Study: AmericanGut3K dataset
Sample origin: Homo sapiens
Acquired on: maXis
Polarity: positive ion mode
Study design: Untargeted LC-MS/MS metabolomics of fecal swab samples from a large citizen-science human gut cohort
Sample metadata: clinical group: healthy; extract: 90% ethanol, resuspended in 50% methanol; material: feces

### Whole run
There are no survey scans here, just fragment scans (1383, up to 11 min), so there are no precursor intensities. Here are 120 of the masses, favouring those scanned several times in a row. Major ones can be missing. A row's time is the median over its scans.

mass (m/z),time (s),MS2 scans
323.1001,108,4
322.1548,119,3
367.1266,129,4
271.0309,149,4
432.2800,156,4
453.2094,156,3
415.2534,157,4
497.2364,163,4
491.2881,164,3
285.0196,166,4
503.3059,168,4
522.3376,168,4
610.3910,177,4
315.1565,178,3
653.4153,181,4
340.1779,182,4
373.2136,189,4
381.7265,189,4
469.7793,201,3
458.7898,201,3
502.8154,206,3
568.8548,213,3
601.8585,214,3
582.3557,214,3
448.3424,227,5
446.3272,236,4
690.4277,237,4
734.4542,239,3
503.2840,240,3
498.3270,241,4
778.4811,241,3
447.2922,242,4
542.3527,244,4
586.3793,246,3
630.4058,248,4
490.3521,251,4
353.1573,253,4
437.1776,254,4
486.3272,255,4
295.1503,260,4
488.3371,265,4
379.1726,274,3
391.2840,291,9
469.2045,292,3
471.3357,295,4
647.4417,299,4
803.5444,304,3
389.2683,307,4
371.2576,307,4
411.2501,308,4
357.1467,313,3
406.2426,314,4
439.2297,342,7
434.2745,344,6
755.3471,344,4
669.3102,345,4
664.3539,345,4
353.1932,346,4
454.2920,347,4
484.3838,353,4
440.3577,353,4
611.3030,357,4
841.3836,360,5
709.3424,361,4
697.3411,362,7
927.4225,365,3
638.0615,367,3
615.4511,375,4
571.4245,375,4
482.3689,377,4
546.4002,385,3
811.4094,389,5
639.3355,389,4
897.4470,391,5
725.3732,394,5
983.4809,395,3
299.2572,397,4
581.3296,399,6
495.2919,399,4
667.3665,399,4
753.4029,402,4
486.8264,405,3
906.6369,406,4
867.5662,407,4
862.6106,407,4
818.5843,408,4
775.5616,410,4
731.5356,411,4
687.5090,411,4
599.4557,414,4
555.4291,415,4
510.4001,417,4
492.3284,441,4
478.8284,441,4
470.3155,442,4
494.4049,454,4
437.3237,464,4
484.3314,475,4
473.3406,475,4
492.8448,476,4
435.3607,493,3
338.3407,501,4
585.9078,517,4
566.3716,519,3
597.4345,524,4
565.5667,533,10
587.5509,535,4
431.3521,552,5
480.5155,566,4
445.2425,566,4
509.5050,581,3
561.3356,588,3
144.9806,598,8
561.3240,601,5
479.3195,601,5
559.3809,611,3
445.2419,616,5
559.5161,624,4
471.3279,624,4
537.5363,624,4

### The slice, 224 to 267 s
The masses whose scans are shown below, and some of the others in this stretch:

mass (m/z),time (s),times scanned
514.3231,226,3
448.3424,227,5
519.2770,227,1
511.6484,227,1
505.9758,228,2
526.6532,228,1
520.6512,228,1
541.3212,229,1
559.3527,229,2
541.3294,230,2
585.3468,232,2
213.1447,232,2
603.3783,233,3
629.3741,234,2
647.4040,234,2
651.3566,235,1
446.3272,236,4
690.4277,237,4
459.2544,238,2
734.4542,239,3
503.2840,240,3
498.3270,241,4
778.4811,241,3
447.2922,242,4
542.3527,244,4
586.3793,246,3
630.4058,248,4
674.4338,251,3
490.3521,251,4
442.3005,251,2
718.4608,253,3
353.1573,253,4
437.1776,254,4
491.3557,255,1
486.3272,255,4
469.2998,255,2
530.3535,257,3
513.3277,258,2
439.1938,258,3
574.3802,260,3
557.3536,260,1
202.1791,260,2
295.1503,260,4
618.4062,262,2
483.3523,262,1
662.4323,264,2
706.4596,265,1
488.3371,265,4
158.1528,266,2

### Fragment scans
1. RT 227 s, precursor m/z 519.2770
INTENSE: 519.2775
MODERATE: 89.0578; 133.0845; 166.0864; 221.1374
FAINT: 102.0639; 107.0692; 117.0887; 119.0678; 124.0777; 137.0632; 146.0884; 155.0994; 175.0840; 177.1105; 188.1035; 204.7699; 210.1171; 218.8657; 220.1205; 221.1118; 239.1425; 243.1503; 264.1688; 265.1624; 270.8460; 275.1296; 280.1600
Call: Best ion formula, uncertain: C25H43O11+. This scan alone may not settle the call.

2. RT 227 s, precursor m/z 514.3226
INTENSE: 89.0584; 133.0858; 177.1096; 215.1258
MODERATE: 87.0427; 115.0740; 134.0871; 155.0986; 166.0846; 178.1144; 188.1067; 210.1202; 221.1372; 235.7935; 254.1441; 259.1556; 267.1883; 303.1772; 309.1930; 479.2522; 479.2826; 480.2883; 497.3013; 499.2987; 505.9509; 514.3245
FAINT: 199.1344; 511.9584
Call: Best ion formula, uncertain: C23H48NO11+. This scan alone may not settle the call.

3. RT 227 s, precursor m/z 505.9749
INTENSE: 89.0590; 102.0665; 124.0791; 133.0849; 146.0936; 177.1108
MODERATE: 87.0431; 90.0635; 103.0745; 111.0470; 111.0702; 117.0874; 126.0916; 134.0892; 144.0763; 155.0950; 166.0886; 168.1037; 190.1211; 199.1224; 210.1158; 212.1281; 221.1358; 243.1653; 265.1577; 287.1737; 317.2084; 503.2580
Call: Low-mass fragments fit 126.0916 C7H12NO+, 89.0590 C4H9O2+, 87.0431 C4H7O2+.

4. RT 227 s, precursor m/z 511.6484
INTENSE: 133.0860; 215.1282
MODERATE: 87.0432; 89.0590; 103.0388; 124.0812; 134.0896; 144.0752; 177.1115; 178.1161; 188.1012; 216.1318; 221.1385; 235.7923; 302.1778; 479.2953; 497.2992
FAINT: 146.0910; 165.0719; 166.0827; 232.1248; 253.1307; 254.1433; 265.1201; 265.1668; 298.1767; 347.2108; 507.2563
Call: Low-mass fragments fit 146.0910 C5H12N3O2+, 133.0860 C6H13O3+, 103.0388 C4H7O3+, 89.0590 C4H9O2+, 87.0432 C4H7O2+.

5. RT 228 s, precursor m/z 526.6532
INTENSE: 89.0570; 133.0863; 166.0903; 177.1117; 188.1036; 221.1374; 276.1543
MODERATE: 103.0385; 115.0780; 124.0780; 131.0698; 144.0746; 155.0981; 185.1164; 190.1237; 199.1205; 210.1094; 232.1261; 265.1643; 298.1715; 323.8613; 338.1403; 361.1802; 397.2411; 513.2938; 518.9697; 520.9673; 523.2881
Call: Low-mass fragments fit 133.0863 C6H13O3+, 103.0385 C4H7O3+.

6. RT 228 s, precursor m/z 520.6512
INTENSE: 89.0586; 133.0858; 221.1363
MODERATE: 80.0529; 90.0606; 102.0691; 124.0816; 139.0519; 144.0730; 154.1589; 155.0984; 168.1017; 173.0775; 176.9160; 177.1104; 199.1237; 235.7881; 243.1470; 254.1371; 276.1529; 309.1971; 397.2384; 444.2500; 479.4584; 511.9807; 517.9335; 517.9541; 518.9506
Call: Low-mass fragments fit 154.1589 C10H20N+, 89.0586 C4H9O2+.

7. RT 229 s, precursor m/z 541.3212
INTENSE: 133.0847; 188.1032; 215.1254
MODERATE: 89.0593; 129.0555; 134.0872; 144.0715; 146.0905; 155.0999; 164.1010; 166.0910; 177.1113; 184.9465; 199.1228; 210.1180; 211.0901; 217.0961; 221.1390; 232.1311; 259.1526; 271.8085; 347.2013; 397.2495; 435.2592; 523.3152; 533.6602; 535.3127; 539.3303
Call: Likely formula C25H48O12 ([M+H]+, ion C25H49O12+). This scan alone may not settle the call.
Candidates for C25H48O12 [M+H]+, with the chance of each: O=C(O)CCCCCCCC(=O)OCCOCCOCCOCCOCCOCCOCCOCCO (in silico) (0.15); something else (0.85)

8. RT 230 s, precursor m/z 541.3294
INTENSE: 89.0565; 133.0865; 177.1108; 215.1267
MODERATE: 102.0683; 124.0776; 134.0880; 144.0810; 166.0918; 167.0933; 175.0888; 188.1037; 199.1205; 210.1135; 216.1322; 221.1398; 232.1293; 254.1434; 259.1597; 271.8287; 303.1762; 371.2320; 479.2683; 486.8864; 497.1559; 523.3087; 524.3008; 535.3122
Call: Mass differences fit NH3 to 524.3008. Low-mass fragments fit 144.0810 C10H10N+, 133.0865 C6H13O3+.

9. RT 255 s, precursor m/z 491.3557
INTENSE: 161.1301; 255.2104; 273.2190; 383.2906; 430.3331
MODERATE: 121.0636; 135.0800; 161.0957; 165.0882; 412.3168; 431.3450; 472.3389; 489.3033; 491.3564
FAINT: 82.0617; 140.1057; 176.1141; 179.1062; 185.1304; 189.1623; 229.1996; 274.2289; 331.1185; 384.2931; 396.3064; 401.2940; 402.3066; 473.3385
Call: Best ion formula, uncertain: C29H48NO5+. The selected precursor is its M+1 isotope peak.

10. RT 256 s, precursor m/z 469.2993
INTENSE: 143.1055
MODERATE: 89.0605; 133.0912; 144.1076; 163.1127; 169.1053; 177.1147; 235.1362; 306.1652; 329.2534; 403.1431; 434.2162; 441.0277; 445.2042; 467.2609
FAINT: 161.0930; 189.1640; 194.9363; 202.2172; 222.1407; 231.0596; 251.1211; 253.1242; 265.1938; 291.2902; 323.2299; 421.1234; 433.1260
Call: Ion formula C22H45O10+; adduct and structure open. This scan alone may not settle the call.

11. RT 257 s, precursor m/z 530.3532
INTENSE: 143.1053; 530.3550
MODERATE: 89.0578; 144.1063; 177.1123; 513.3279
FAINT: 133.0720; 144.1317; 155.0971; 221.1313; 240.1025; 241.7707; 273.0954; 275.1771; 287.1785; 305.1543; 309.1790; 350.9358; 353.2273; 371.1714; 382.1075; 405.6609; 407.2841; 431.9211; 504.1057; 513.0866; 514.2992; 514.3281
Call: Ion formula C24H52NO11+; adduct and structure open. This scan alone may not settle the call.

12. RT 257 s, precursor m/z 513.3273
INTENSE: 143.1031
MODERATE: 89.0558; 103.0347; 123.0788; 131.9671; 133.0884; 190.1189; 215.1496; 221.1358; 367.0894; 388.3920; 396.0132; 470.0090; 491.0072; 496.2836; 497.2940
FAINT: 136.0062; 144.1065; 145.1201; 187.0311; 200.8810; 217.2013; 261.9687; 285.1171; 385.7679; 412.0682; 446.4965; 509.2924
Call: Assigned product ions: 497.2940 C23H45O11+, 285.1171 C10H21O9+. Best ion formula, uncertain: C24H49O11+. Much of the strong signal is not assigned to this ion.

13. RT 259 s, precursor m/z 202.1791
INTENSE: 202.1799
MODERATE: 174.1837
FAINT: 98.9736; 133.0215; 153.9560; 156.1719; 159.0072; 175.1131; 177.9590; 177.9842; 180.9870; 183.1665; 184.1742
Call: Best ion formula, uncertain: C11H24NO2+.

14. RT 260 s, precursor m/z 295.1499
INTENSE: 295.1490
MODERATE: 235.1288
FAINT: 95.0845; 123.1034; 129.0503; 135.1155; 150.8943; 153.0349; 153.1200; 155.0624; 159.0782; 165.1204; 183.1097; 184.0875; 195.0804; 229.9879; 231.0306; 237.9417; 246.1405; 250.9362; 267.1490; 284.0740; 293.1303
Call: Best ion formula, uncertain: C14H24NaO5+. This scan alone may not settle the call.

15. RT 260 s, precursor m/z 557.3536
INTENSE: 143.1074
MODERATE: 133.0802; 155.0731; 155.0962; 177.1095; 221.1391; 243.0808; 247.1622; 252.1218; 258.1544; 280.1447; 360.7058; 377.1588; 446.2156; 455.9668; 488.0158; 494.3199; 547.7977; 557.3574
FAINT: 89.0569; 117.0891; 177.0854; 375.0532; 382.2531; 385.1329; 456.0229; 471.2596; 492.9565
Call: Ion formula C26H53O12+; adduct and structure open. This scan alone may not settle the call.

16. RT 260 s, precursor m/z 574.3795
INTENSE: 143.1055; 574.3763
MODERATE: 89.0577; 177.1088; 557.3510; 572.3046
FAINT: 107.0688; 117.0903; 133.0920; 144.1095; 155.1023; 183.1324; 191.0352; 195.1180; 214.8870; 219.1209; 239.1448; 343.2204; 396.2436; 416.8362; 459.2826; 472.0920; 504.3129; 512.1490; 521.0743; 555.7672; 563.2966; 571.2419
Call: Fragments: 557.3510 C26H53O12+, 219.1209 C10H19O5+, 143.1055 C8H15O2+, 117.0903 C6H13O2+. Best ion formula, uncertain: C26H56NO12+.

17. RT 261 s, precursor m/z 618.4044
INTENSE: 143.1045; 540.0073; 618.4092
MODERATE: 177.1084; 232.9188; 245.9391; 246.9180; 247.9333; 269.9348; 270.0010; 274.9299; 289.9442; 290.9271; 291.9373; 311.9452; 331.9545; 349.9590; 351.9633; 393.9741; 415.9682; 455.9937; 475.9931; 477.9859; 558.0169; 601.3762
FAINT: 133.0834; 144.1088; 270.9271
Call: Ion formula C28H60NO13+; adduct and structure open. This scan alone may not settle the call. Much of the strong signal is not assigned to this ion.

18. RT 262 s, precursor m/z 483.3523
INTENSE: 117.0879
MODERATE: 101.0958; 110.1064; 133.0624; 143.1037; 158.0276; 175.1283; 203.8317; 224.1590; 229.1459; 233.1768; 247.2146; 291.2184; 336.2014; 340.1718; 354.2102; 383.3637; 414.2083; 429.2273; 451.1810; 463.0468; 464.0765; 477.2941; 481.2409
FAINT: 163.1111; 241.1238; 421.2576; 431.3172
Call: Peaks explained: 163.1111 C11H15O+, 101.0958 C6H13O+. Ion formula C24H51O9+; adduct and structure open. Much of the strong signal is not assigned to this ion.

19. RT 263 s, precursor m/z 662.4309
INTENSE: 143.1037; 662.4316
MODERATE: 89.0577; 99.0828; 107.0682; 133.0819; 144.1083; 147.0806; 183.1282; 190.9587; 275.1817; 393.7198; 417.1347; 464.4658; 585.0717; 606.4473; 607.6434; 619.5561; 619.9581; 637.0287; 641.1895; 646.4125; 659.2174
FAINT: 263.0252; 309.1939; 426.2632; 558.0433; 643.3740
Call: Ion formula C30H64NO14+; adduct and structure open. This scan alone may not settle the call. Much of the strong signal is not assigned to this ion.

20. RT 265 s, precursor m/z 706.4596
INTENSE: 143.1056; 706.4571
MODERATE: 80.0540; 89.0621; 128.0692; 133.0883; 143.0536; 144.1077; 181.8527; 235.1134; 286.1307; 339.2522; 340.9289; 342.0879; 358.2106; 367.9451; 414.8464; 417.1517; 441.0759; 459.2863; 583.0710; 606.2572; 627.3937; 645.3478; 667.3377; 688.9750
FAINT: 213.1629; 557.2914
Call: Best ion formula, uncertain: C32H68NO15+. This scan alone may not settle the call.

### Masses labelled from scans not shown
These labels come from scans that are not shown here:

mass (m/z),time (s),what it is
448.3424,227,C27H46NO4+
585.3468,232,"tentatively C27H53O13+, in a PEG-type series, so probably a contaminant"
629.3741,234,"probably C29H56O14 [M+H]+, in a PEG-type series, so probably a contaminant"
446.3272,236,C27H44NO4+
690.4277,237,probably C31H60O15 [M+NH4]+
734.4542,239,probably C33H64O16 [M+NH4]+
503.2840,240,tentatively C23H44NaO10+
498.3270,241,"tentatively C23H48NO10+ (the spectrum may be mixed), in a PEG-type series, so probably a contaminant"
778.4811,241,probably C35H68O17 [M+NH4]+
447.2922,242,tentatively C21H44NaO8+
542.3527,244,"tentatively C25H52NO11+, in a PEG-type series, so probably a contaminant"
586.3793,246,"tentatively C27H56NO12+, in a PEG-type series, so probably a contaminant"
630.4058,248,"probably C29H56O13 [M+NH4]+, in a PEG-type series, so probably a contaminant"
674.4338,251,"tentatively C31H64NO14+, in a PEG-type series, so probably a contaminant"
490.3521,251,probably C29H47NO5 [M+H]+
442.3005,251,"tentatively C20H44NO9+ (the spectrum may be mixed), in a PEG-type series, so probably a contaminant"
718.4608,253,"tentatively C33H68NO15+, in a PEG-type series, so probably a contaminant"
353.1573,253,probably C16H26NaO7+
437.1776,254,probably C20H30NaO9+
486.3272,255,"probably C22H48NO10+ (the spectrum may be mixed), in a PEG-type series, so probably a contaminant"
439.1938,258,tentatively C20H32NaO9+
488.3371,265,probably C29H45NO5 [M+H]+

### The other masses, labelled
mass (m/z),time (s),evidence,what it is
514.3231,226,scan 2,tentatively C23H48NO11+
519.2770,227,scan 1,tentatively C25H43O11+
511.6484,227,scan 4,unknown
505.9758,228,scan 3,unknown
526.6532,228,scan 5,unknown
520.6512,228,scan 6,unknown
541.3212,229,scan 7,"probably C25H48O12 [M+H]+, in a PEG-type series, so probably a contaminant"
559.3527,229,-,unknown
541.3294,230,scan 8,unknown
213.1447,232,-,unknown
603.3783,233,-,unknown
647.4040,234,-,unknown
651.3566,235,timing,"probably [M+Na]+ of the molecule that gives 629.3741 (C29H56O14), in a PEG-type series, so probably a contaminant"
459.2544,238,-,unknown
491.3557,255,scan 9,perhaps an isotope peak of C29H48NO5+
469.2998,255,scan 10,probably C22H45O10+
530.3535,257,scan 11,"probably C24H52NO11+, in a PEG-type series, so probably a contaminant"
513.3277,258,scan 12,tentatively C24H49O11+ (the spectrum may be mixed)
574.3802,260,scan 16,"tentatively C26H56NO12+, in a PEG-type series, so probably a contaminant"
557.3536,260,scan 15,probably C26H53O12+
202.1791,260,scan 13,tentatively C11H24NO2+
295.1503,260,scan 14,tentatively C14H24NaO5+
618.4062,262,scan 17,"probably C28H60NO13+ (the spectrum may be mixed), in a PEG-type series, so probably a contaminant"
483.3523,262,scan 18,probably C24H51O9+ (the spectrum may be mixed)
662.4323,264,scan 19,"probably C30H64NO14+ (the spectrum may be mixed), in a PEG-type series, so probably a contaminant"
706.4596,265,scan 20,"tentatively C32H68NO15+, in a PEG-type series, so probably a contaminant"
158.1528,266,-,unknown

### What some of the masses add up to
- At 234 s, 2 masses probably come from one molecule, C29H56O14, in a PEG-type series, so probably a contaminant: 629.3741 [M+H]+ and 651.3566 [M+Na]+.